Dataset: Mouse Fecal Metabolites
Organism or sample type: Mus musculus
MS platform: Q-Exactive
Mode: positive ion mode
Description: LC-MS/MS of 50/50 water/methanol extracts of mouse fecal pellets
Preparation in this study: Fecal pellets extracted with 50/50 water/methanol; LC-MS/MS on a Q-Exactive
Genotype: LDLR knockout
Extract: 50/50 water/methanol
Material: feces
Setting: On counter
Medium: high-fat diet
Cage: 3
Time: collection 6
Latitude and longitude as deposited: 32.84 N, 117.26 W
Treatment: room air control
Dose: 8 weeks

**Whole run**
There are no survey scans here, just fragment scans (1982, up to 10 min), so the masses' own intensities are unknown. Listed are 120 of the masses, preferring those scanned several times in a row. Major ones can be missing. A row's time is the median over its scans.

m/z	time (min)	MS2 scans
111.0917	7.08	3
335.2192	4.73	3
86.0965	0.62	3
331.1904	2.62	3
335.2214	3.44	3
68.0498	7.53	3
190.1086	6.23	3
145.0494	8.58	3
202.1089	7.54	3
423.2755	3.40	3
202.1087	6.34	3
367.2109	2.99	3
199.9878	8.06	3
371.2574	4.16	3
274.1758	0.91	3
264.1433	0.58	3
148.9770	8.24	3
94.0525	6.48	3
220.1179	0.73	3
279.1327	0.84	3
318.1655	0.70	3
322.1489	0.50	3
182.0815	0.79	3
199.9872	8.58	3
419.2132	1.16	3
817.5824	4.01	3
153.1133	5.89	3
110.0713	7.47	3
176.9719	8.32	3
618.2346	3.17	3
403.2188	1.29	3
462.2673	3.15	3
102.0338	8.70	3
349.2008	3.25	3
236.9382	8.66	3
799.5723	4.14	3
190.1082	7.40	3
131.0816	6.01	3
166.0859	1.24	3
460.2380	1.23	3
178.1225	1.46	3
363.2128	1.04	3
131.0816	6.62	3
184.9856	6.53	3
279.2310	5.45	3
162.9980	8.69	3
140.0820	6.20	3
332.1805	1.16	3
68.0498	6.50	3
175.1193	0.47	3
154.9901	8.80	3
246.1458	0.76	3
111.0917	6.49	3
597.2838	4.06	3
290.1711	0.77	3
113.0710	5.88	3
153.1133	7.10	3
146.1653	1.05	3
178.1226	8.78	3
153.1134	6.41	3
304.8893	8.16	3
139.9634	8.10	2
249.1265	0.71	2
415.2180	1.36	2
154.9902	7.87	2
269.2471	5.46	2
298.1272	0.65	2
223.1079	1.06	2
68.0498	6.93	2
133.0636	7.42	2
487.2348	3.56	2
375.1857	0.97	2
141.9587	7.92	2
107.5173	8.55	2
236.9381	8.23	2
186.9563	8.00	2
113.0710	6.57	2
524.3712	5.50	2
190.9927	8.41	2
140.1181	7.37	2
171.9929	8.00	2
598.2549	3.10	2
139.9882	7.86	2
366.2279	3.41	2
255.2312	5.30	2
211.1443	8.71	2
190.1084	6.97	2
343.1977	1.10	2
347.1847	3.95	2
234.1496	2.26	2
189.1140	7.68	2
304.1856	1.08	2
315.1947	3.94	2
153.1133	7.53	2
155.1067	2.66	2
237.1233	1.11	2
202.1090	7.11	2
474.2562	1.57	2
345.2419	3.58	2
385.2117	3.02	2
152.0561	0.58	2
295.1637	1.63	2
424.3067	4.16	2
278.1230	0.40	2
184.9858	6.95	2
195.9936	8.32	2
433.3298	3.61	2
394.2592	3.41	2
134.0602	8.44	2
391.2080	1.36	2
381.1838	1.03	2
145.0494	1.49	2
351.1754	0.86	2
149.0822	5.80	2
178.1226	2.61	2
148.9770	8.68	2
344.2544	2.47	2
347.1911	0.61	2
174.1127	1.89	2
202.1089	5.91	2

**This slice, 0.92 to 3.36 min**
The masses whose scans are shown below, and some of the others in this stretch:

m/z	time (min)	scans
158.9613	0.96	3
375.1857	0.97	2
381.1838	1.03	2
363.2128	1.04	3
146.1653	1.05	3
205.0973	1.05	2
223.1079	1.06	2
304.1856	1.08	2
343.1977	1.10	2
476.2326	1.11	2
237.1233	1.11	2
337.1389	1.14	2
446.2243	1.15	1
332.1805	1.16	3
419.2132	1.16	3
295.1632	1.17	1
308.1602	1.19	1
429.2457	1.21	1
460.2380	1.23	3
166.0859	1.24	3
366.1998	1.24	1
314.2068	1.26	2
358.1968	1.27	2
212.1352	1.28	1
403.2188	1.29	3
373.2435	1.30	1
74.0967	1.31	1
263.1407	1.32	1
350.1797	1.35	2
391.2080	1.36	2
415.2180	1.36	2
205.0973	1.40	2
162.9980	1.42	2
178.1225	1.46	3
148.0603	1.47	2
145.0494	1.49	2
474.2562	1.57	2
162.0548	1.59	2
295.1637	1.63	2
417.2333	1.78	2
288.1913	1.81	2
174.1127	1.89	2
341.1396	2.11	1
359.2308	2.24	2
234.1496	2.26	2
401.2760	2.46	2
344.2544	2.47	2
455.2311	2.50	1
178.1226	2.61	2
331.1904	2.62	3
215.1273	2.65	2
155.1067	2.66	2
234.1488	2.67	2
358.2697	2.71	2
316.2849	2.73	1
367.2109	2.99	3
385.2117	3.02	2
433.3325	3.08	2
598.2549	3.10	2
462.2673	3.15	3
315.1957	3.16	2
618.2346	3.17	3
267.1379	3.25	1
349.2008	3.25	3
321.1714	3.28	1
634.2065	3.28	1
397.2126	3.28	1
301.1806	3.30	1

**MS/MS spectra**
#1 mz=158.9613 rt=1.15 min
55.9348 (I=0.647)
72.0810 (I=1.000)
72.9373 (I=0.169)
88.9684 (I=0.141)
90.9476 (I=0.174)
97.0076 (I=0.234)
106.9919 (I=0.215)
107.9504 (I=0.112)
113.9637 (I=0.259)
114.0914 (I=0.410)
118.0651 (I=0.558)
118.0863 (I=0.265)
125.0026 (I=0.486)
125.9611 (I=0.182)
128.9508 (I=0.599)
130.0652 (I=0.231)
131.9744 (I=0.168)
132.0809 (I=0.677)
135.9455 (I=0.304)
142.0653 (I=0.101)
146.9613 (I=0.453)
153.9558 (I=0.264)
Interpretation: Likely salt cluster ion. (p = 0.97)

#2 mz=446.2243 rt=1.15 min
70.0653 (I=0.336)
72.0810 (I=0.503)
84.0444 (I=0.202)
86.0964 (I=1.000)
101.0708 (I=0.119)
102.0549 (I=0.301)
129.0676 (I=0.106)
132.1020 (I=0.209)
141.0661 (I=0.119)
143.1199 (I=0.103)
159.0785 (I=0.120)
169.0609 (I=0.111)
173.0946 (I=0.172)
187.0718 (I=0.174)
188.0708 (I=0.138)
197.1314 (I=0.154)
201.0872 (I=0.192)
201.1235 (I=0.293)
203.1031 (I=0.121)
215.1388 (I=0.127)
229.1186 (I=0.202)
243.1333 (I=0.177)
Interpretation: Tentative composition C18H32N5O8+. This ion alone may not settle the call. (p = 0.77).
Peaks:
  m/z 243.1333 C11H19N2O4+
  m/z 229.1186 C10H17N2O4+
  m/z 215.1388 C10H19N2O3+
  m/z 203.1031 C8H15N2O4+
  m/z 201.1235 C9H17N2O3+
  m/z 201.0872 C8H13N2O4+
  m/z 197.1314 C15H17+
  m/z 188.0708 C11H10NO2+
  m/z 187.0718 C7H11N2O4+
  m/z 169.0609 C7H9N2O3+
  m/z 141.0661 C6H9N2O2+
  m/z 132.1020 C6H14NO2+
  m/z 102.0549 C4H8NO2+
  m/z 101.0708 C4H9N2O+
  m/z 86.0964 C5H12N+
  m/z 84.0444 C4H6NO+
  m/z 72.0810 C4H10N+
  m/z 70.0653 C4H8N+

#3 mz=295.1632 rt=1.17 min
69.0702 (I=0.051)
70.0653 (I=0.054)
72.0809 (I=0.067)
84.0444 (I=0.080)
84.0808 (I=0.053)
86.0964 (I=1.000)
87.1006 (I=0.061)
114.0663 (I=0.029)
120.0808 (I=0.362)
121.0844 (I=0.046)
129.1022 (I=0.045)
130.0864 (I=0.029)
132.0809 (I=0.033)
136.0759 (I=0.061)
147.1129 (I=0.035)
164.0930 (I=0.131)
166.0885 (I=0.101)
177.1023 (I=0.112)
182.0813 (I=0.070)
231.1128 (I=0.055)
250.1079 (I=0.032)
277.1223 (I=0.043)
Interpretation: Ion C15H23N2O4+, likely [M+H]+ of C15H22N2O4; structure open. (p = 0.99). Class: Carboxylic acids and derivatives.
Ranked candidates for C15H22N2O4 [M+H]+:
  Ile-Tyr, CCC(C)C(N)C(=O)NC(Cc1ccc(O)cc1)C(=O)O (0.27)
  H-Leu-Tyr-OH, CC(C)CC(N)C(=O)NC(Cc1ccc(O)cc1)C(=O)O (0.11)
  something else (0.62)
Peaks:
  m/z 231.1128 C13H15N2O2+
  m/z 182.0813 C9H12NO3+ (loss of C6H11NO)
  m/z 177.1023 C10H13N2O+ (loss of C5H10O3)
  m/z 164.0930 C6H14NO4+ (loss of C9H9N)
  m/z 136.0759 C8H10NO+ (loss of C7H13NO3)
  m/z 129.1022 C6H13N2O+ (loss of C9H10O3)
  m/z 120.0808 C8H10N+ (loss of C7H13NO4)
  m/z 86.0964 C5H12N+
  m/z 84.0808 C5H10N+
  m/z 84.0444 C4H6NO+
  m/z 72.0809 C4H10N+
  m/z 70.0653 C4H8N+
  m/z 69.0702 C5H9+

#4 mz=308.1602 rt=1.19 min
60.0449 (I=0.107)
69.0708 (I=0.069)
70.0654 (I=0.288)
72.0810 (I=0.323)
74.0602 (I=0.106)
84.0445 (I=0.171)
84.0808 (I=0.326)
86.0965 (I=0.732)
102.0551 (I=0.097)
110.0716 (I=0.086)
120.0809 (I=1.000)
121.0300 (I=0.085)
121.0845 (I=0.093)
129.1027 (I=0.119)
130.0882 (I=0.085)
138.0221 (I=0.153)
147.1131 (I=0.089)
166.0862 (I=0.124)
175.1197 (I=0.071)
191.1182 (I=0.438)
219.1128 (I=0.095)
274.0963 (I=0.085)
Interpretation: Fragments with one fitting formula: 120.0809 C8H10N+, 102.0551 C4H8NO2+, 86.0965 C5H12N+, 84.0808 C5H10N+, 84.0445 C4H6NO+, 74.0602 C3H8NO+, 72.0810 C4H10N+, 70.0654 C4H8N+, 69.0708 C5H9+, 60.0449 C2H6NO+. Possible markers: 120.0809 (phenylalanine immonium), 86.0965 (leucine or isoleucine immonium), 84.0808 (lysine or pipecolate immonium). Formula candidates: C15H22N3O4+, score 0.28. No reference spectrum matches.

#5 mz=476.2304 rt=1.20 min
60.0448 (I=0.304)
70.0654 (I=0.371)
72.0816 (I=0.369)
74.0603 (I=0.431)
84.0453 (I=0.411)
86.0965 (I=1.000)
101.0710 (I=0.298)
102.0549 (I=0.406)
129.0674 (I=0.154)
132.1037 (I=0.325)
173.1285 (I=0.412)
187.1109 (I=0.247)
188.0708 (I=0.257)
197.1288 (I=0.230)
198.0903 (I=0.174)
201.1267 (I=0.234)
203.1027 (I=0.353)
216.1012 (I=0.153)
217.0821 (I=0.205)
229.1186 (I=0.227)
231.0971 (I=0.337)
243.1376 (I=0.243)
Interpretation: Fragments with one fitting formula: 102.0549 C4H8NO2+, 101.0710 C4H9N2O+, 86.0965 C5H12N+, 84.0453 C4H6NO+, 74.0603 C3H8NO+, 72.0816 C4H10N+, 70.0654 C4H8N+, 60.0448 C2H6NO+. Possible markers: 86.0965 (leucine or isoleucine immonium), 84.0453 (glutamate or glutamine fragment), 70.0654 (proline immonium). No formula scored well. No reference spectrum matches.

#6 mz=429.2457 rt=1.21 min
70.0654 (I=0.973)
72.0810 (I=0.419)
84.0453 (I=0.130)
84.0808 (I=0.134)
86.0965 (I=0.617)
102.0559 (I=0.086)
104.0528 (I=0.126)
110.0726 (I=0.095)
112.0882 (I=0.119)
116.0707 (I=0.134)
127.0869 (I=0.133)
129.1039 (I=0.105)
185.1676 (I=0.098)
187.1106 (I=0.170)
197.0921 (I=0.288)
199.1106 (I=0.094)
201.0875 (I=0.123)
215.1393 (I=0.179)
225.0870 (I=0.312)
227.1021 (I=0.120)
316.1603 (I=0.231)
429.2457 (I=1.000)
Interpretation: Tentative composition C18H33N6O6+. A better scan would help confirm this. (p = 0.70).
Peaks:
  m/z 429.2457 C18H33N6O6+ precursor
  m/z 316.1603 C12H22N5O5+ (loss of C6H11NO)
  m/z 227.1021 C10H15N2O4+
  m/z 215.1393 C10H19N2O3+
  m/z 197.0921 C9H13N2O3+
  m/z 127.0869 C6H11N2O+
  m/z 116.0707 C5H10NO2+
  m/z 102.0559 C4H8NO2+
  m/z 86.0965 C5H12N+
  m/z 84.0808 C5H10N+
  m/z 84.0453 C4H6NO+
  m/z 72.0810 C4H10N+
  m/z 70.0654 C4H8N+

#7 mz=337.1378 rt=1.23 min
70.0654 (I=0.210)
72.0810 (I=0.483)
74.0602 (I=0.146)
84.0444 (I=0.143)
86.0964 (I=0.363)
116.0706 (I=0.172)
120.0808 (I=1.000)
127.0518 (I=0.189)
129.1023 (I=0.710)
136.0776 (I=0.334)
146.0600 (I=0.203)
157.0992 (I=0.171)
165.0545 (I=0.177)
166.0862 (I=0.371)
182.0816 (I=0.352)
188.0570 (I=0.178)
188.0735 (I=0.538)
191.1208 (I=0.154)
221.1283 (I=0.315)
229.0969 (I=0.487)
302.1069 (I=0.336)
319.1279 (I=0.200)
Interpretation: Ion C16H21N2O6+, likely [M+H]+ of C16H20N2O6; structure open. A better scan would help confirm this. (p = 0.81).
Ranked candidates for C16H20N2O6 [M+H]+:
  NC(Cc1cn(C2OCC(O)C(O)C2O)c2ccccc12)C(=O)O (0.07)
  NC(Cc1c(C2OCC(O)C(O)C2O)[nH]c2ccccc12)C(=O)O (0.06)
  NC(Cc1cn(C2OC(CO)C(O)C2O)c2ccccc12)C(=O)O (in silico) (0.04)
  O=C(O)C1Cc2c([nH]c3ccccc23)C(C(O)C(O)C(O)CO)N1 (0.04)
  something else (0.79)
Peaks:
  m/z 319.1279 C16H19N2O5+ (loss of H2O)
  m/z 229.0969 C13H13N2O2+ (loss of C3H8O4)
  m/z 221.1283 C12H17N2O2+ (loss of C4H4O4)
  m/z 182.0816 C9H12NO3+ (loss of C7H9NO3)
  m/z 166.0862 C9H12NO2+ (loss of C7H9NO4)
  m/z 165.0545 C9H9O3+ (loss of C7H12N2O3)
  m/z 146.0600 C9H8NO+ (loss of C7H13NO5)
  m/z 129.1023 C6H13N2O+
  m/z 120.0808 C8H10N+
  m/z 116.0706 C5H10NO2+
  m/z 86.0964 C5H12N+
  m/z 84.0444 C4H6NO+
  m/z 74.0602 C3H8NO+
  m/z 72.0810 C4H10N+
  m/z 70.0654 C4H8N+

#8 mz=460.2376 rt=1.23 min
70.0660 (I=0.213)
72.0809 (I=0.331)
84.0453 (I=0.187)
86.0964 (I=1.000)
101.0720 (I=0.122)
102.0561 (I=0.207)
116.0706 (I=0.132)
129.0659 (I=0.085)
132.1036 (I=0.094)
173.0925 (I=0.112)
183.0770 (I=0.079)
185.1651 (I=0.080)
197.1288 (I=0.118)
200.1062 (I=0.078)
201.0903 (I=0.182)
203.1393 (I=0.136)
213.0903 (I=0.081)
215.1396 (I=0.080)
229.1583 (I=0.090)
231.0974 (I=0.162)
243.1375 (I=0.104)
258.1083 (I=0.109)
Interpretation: Ion C19H34N5O8+, likely [M+H]+ of C19H33N5O8; structure open. (p = 0.83).
Peaks:
  m/z 258.1083 C10H16N3O5+
  m/z 243.1375 C16H19O2+
  m/z 231.0974 C9H15N2O5+
  m/z 229.1583 C16H21O+
  m/z 215.1396 C10H19N2O3+
  m/z 213.0903 C14H13O2+
  m/z 203.1393 C9H19N2O3+
  m/z 201.0903 C13H13O2+
  m/z 200.1062 C13H14NO+
  m/z 197.1288 C10H17N2O2+
  m/z 185.1651 C10H21N2O+
  m/z 183.0770 C8H11N2O3+
  m/z 173.0925 C7H13N2O3+
  m/z 129.0659 C5H9N2O2+
  m/z 116.0706 C5H10NO2+
  m/z 102.0561 C4H8NO2+
  m/z 101.0720 C4H9N2O+
  m/z 86.0964 C5H12N+
  m/z 84.0453 C4H6NO+
  m/z 72.0809 C4H10N+
  m/z 70.0660 C4H8N+

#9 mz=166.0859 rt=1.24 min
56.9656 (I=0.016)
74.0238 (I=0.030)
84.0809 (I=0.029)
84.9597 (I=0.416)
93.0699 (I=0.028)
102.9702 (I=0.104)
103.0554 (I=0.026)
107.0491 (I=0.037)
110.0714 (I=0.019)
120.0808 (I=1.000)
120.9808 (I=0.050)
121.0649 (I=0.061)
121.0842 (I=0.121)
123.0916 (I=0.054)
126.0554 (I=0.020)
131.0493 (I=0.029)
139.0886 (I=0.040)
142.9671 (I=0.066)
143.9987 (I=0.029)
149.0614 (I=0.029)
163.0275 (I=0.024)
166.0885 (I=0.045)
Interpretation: Likely Phenylalanine, NC(Cc1ccccc1)C(=O)O (C9H11NO2, [M+H]+). (p = 0.82).
Ranked candidates for C9H11NO2 [M+H]+:
  Phenylalanine, NC(Cc1ccccc1)C(=O)O (0.82)
  something else (0.18)
Peaks:
  m/z 121.0649 C8H9O+ (loss of CH3NO)
  m/z 120.0808 C8H10N+ phenylalanine immonium

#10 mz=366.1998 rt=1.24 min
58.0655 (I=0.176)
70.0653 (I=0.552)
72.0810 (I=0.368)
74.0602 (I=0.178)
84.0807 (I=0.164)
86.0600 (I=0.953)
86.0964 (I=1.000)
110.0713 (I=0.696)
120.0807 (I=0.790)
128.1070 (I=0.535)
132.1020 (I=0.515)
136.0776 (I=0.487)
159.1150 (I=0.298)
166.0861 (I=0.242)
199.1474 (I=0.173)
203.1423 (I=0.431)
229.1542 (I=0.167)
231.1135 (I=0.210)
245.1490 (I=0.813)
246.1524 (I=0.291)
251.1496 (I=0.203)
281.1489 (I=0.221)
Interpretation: Tentative composition C18H28N3O5+. A better scan would help confirm this. (p = 0.73).
Peaks:
  m/z 281.1489 C14H21N2O4+ (loss of C4H7NO)
  m/z 245.1490 C11H21N2O4+ (loss of C7H7NO)
  m/z 231.1135 C13H15N2O2+ (loss of C5H13NO3)
  m/z 229.1542 C11H21N2O3+ (loss of C7H7NO2)
  m/z 203.1423 C14H19O+ (loss of C4H9N3O4)
  m/z 199.1474 C15H19+ (loss of C3H9N3O5)
  m/z 166.0861 C9H12NO2+
  m/z 132.1020 C6H14NO2+
  m/z 128.1070 C7H14NO+
  m/z 120.0807 C8H10N+
  m/z 110.0713 C5H8N3+
  m/z 86.0964 C5H12N+
  m/z 86.0600 C4H8NO+
  m/z 84.0807 C5H10N+
  m/z 74.0602 C3H8NO+
  m/z 72.0810 C4H10N+
  m/z 70.0653 C4H8N+
  m/z 58.0655 C3H8N+

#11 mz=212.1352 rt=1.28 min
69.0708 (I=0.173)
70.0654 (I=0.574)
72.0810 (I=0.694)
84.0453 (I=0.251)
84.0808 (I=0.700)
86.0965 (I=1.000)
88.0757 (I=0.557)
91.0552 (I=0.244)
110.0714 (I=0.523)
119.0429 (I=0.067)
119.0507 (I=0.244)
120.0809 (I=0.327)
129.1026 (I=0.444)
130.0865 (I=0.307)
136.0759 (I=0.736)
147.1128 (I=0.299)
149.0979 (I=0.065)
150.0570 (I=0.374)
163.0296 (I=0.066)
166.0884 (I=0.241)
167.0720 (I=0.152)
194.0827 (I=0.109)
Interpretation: Fragments with one fitting formula: 88.0757 C4H10NO+, 86.0965 C5H12N+, 84.0808 C5H10N+. Possible markers: 86.0965 (leucine or isoleucine immonium), 84.0808 (lysine or pipecolate immonium). No formula scored well. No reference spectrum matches.

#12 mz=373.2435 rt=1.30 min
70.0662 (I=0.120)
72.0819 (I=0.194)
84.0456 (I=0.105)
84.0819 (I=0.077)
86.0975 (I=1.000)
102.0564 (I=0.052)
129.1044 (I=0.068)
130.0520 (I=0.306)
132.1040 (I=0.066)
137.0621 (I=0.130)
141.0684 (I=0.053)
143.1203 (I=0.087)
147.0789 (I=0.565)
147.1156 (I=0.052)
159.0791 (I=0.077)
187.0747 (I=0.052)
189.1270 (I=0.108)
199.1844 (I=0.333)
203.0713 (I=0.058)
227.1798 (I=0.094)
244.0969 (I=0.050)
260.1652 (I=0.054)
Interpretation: [M+H]+ of C17H32N4O5; a weak lead is Ile-Ile-Gln, CCC(C)C(N)C(=O)NC(C(=O)NC(CCC(N)=O)C(=O)O)C(C)CC or something close to it. A better scan would help confirm this. (p = 0.51).
Ranked candidates for C17H32N4O5 [M+H]+:
  Ile-Ile-Gln, CCC(C)C(N)C(=O)NC(C(=O)NC(CCC(N)=O)C(=O)O)C(C)CC (0.11)
  Ile-Leu-Gln, CCC(C)C(N)C(=O)NC(CC(C)C)C(=O)NC(CCC(N)=O)C(=O)O (0.03)
  Leu-Leu-Gln, CC(C)CC(N)C(=O)NC(CC(C)C)C(=O)NC(CCC(N)=O)C(=O)O (0.03)
  something else (0.83)
Peaks:
  m/z 260.1652 C16H22NO2+
  m/z 203.0713 C12H11O3+
  m/z 189.1270 C13H17O+
  m/z 187.0747 C12H11O2+
  m/z 147.1156 C11H15+
  m/z 86.0975 C5H12N+
  m/z 84.0819 C5H10N+
  m/z 84.0456 C4H6NO+
  m/z 72.0819 C4H10N+
  m/z 70.0662 C4H8N+

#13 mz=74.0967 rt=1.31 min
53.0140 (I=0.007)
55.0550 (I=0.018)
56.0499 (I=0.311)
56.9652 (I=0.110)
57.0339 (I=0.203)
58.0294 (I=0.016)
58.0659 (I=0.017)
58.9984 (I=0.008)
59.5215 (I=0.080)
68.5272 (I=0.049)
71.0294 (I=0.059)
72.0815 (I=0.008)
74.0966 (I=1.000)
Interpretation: Tentative composition C4H12N+.

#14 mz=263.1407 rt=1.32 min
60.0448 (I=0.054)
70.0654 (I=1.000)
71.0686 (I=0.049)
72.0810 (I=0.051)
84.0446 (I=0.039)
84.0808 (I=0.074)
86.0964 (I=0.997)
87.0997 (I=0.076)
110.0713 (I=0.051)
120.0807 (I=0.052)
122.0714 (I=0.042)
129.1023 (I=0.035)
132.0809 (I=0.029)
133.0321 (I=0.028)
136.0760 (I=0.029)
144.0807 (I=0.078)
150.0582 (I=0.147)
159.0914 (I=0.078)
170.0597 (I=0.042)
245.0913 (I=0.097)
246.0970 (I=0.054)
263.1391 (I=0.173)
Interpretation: Ion C11H23N2O3S+, likely [M+H]+ of C11H22N2O3S; structure open. (p = 0.90).
Ranked candidates for C11H22N2O3S [M+H]+:
  Leu-met, CSCCC(NC(=O)C(N)CC(C)C)C(=O)O (0.17)
  H-Ile-Met-OH, CCC(C)C(N)C(=O)NC(CCSC)C(=O)O (0.07)
  something else (0.76)
Peaks:
  m/z 159.0914 C10H11N2+
  m/z 150.0582 C5H12NO2S+ (loss of C6H11NO)
  m/z 144.0807 C10H10N+
  m/z 120.0807 C8H10N+
  m/z 86.0964 C5H12N+ (loss of C6H11NO3S)
  m/z 84.0808 C5H10N+ (loss of C6H13NO3S)
  m/z 72.0810 C4H10N+ (loss of C7H13NO3S)
  m/z 70.0654 C4H8N+ (loss of C7H15NO3S)
  m/z 60.0448 C2H6NO+

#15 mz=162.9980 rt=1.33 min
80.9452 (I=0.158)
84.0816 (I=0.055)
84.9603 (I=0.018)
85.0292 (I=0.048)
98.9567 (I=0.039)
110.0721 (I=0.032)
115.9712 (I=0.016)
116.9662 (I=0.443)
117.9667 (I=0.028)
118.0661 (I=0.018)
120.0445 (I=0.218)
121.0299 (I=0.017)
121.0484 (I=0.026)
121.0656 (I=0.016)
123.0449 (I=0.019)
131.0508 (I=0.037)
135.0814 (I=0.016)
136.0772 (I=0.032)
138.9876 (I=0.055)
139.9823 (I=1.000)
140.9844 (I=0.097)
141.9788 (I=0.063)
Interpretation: Likely inorganic or metal-containing ion. (p = 0.80)

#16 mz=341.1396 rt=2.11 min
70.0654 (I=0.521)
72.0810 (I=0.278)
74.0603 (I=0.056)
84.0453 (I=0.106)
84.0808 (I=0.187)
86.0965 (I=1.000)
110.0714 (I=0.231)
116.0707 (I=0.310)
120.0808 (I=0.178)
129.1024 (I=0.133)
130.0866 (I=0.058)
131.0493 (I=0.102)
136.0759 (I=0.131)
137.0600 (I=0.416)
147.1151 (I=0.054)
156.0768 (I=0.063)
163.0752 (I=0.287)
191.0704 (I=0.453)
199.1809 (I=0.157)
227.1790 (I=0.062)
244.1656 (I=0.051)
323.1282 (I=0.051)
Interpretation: Fragments with one fitting formula: 120.0808 C8H10N+, 116.0707 C5H10NO2+, 86.0965 C5H12N+, 84.0808 C5H10N+, 84.0453 C4H6NO+, 74.0603 C3H8NO+, 72.0810 C4H10N+, 70.0654 C4H8N+. Possible markers: 120.0808 (phenylalanine immonium), 86.0965 (leucine or isoleucine immonium), 84.0808 (lysine or pipecolate immonium). No formula scored well. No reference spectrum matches.

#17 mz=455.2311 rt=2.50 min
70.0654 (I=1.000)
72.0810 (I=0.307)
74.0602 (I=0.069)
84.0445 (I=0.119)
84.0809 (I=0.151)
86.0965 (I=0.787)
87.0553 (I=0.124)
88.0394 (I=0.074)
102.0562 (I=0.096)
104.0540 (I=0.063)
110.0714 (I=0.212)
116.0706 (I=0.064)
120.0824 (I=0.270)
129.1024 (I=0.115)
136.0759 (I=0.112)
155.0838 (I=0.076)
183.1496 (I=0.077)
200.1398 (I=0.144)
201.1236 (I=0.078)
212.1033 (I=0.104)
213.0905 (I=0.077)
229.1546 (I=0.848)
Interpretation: Fragments with one fitting formula: 116.0706 C5H10NO2+, 102.0562 C4H8NO2+, 88.0394 C3H6NO2+, 87.0553 C3H7N2O+, 86.0965 C5H12N+, 84.0809 C5H10N+, 84.0445 C4H6NO+, 74.0602 C3H8NO+, 72.0810 C4H10N+, 70.0654 C4H8N+. Possible markers: 86.0965 (leucine or isoleucine immonium), 84.0809 (lysine or pipecolate immonium), 70.0654 (proline immonium). No formula scored well. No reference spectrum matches.

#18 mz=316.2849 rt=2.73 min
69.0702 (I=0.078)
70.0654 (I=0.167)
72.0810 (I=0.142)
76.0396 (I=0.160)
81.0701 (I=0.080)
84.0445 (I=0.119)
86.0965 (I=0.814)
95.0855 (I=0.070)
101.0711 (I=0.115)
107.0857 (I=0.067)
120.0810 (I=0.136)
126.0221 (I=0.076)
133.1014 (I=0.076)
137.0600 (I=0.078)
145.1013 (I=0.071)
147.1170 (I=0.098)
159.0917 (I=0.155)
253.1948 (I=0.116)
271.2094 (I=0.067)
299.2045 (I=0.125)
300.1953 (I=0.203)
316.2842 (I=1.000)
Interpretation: Tentative composition C18H38NO3+. (p = 0.79).
Peaks:
  m/z 316.2842 C18H38NO3+ precursor
  m/z 147.1170 C11H15+
  m/z 145.1013 C11H13+
  m/z 133.1014 C10H13+
  m/z 120.0810 C8H10N+
  m/z 107.0857 C8H11+
  m/z 95.0855 C7H11+
  m/z 86.0965 C5H12N+
  m/z 84.0445 C4H6NO+
  m/z 81.0701 C6H9+
  m/z 76.0396 C2H6NO2+
  m/z 72.0810 C4H10N+
  m/z 70.0654 C4H8N+
  m/z 69.0702 C5H9+

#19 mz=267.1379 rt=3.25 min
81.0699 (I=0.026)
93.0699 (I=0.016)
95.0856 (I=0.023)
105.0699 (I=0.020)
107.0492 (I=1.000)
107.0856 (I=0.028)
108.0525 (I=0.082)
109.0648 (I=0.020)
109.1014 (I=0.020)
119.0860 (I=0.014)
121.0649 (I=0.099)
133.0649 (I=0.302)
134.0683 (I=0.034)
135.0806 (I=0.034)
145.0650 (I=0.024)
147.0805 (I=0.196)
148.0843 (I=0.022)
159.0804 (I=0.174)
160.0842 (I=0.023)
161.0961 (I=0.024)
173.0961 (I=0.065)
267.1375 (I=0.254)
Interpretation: Ion C18H19O2+, likely [M+H]+ of C18H18O2; structure open. (p = 0.78).
Ranked candidates for C18H18O2 [M+H]+:
  4b,5,6,10b,11,12-hexahydrochrysene-2,8-diol, Oc1ccc2c(c1)CCC1c3ccc(O)cc3CCC21 (0.08)
  Oc1ccc2c(c1)CCC1(C2)Cc2ccc(O)cc2C1 (0.05)
  Oc1ccc2c(c1)CC1(CC2)Cc2ccc(O)cc2C1 (0.04)
  something else (0.83)
Peaks:
  m/z 267.1375 C18H19O2+ precursor
  m/z 173.0961 C12H13O+ (loss of C6H6O)
  m/z 159.0804 C11H11O+ (loss of C7H8O)
  m/z 147.0805 C10H11O+ (loss of C8H8O)
  m/z 133.0649 C9H9O+ (loss of C9H10O)
  m/z 121.0649 C8H9O+ (loss of C10H10O)
  m/z 107.0492 C7H7O+ (loss of C11H12O)

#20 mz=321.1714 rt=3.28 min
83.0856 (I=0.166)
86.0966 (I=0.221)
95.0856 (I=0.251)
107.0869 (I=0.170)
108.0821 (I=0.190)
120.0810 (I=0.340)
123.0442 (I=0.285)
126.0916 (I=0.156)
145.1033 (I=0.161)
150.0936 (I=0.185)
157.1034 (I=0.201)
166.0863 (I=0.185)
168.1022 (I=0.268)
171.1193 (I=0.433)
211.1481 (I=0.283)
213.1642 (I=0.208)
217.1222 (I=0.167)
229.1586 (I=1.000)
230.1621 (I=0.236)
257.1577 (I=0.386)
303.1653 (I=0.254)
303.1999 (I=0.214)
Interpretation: Fragments with one fitting formula: 120.0810 C8H10N+, 108.0821 C7H10N+, 95.0856 C7H11+, 86.0966 C5H12N+, 83.0856 C6H11+. Possible markers: 120.0810 (phenylalanine immonium), 86.0966 (leucine or isoleucine immonium). No formula scored well. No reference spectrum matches.

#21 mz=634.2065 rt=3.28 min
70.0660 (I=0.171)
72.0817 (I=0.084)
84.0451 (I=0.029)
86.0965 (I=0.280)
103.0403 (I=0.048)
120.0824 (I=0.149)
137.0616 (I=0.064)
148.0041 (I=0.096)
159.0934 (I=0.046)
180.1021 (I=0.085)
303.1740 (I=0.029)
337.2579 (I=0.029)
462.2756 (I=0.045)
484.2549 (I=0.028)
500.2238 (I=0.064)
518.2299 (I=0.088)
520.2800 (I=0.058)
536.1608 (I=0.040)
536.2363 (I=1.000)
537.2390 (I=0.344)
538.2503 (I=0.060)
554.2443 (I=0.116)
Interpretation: Fragments with one fitting formula: 86.0965 C5H12N+, 72.0817 C4H10N+, 70.0660 C4H8N+. Possible markers: 86.0965 (leucine or isoleucine immonium), 70.0660 (proline immonium). No formula scored well. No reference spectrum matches.

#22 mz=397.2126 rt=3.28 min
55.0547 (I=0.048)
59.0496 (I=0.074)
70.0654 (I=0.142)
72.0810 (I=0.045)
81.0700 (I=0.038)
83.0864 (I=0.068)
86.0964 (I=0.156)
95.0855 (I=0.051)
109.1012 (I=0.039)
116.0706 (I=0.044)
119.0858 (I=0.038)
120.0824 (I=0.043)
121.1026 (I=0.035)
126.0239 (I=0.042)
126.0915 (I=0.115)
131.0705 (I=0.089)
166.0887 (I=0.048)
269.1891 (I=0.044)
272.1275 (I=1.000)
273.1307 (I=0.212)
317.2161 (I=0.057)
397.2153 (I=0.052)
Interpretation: Tentative composition C23H29N2O4+. (p = 0.55).
Peaks:
  m/z 397.2153 C23H29N2O4+ precursor
  m/z 272.1275 C16H18NO3+ (loss of C7H11NO)
  m/z 269.1891 C19H25O+ (loss of C4H4N2O3)
  m/z 131.0705 C6H11O3+
  m/z 126.0915 C7H12NO+
  m/z 116.0706 C5H10NO2+
  m/z 95.0855 C7H11+
  m/z 86.0964 C5H12N+
  m/z 83.0864 C6H11+
  m/z 72.0810 C4H10N+
  m/z 70.0654 C4H8N+
  m/z 59.0496 C3H7O+
  m/z 55.0547 C4H7+

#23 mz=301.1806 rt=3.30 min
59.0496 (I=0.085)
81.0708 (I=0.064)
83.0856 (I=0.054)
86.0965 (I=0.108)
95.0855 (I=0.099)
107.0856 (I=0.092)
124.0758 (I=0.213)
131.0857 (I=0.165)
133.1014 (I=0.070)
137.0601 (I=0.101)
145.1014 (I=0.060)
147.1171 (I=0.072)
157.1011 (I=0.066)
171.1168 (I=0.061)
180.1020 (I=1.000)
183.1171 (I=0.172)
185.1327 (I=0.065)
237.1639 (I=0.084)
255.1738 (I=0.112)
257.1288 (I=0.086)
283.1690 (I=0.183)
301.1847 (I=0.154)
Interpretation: Precursor loses H2O to 283.1690, CH2O2 to 255.1738. Fragments with one fitting formula: 171.1168 C13H15+, 157.1011 C12H13+, 147.1171 C11H15+, 145.1014 C11H13+, 133.1014 C10H13+, 131.0857 C10H11+, 107.0856 C8H11+, 95.0855 C7H11+, 86.0965 C5H12N+, 83.0856 C6H11+, 81.0708 C6H9+, 59.0496 C3H7O+. No formula scored well. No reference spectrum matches.

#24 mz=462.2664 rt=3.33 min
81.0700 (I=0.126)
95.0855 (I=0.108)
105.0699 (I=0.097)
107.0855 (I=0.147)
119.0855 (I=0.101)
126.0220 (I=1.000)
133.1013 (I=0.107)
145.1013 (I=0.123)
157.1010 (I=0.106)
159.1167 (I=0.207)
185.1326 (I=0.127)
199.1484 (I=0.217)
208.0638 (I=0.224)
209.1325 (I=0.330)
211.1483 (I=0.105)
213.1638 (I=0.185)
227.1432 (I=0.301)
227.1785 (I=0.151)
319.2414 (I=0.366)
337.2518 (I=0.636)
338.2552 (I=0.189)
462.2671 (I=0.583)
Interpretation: Tentative composition C26H40NO4S+. (p = 0.64).
Peaks:
  m/z 462.2671 C26H40NO4S+ precursor
  m/z 337.2518 C24H33O+ (loss of C2H7NO3S)
  m/z 319.2414 C24H31+
  m/z 227.1785 C17H23+
  m/z 227.1432 C16H19O+
  m/z 213.1638 C16H21+
  m/z 211.1483 C16H19+
  m/z 209.1325 C16H17+
  m/z 208.0638 C7H14NO4S+
  m/z 199.1484 C15H19+
  m/z 185.1326 C14H17+
  m/z 159.1167 C12H15+
  m/z 157.1010 C12H13+
  m/z 145.1013 C11H13+
  m/z 133.1013 C10H13+
  m/z 126.0220 C2H8NO3S+
  m/z 119.0855 C9H11+
  m/z 107.0855 C8H11+
  m/z 105.0699 C8H9+
  m/z 95.0855 C7H11+
  m/z 81.0700 C6H9+

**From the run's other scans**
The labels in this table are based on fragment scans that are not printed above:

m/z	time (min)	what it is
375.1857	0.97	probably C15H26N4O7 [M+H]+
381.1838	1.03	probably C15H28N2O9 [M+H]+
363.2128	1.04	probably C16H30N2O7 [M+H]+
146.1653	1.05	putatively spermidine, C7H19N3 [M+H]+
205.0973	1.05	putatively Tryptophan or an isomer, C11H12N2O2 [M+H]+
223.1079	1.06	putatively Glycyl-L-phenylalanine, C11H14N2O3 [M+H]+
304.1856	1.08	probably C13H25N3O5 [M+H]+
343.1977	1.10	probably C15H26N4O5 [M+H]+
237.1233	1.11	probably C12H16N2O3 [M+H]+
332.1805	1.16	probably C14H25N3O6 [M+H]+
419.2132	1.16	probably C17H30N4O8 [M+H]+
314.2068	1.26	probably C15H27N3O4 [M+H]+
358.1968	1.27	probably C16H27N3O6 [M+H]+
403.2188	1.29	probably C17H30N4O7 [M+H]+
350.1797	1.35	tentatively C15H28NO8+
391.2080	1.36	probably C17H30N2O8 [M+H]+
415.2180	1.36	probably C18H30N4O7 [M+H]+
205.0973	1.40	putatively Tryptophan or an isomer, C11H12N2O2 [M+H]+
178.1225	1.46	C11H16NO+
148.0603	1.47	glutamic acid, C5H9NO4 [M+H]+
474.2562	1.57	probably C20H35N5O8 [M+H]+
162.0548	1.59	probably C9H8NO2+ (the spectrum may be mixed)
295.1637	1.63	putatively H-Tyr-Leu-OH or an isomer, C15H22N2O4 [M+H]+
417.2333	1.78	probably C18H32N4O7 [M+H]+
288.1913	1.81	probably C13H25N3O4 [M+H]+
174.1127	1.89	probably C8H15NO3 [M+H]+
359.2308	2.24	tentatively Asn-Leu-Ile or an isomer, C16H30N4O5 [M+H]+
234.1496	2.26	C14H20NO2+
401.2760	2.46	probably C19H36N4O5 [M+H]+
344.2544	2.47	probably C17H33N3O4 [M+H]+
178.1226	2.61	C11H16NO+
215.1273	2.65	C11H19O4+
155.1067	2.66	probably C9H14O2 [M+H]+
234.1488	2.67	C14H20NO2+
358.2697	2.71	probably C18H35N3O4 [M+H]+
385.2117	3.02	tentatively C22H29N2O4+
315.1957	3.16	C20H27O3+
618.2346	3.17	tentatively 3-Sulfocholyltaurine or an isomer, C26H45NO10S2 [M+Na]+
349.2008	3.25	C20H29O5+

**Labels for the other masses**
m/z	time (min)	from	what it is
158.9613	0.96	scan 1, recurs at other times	probably a salt cluster ion (perhaps background, or a peak's tail)
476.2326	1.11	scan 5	unassigned
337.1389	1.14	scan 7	probably C16H20N2O6 [M+H]+
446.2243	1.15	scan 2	tentatively C18H32N5O8+
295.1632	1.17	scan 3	probably C15H22N2O4 [M+H]+
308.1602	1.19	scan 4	unassigned
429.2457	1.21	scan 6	tentatively C18H33N6O6+
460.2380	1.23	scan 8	probably C19H33N5O8 [M+H]+
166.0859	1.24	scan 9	likely Phenylalanine, C9H11NO2 [M+H]+
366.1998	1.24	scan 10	tentatively C18H28N3O5+
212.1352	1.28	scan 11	unassigned
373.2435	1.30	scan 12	tentatively Ile-Ile-Gln or an isomer, C17H32N4O5 [M+H]+
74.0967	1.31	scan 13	tentatively C4H12N+
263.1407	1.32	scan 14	probably C11H22N2O3S [M+H]+
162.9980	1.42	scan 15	probably an inorganic or metal-containing ion
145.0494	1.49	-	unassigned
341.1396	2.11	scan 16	unassigned
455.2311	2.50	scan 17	unassigned
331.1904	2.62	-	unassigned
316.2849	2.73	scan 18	tentatively C18H38NO3+
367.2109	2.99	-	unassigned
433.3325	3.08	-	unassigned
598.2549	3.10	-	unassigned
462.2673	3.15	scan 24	tentatively C26H40NO4S+
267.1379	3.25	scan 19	probably C18H18O2 [M+H]+
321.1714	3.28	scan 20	unassigned
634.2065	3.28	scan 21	unassigned
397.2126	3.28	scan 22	tentatively C23H29N2O4+
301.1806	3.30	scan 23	unassigned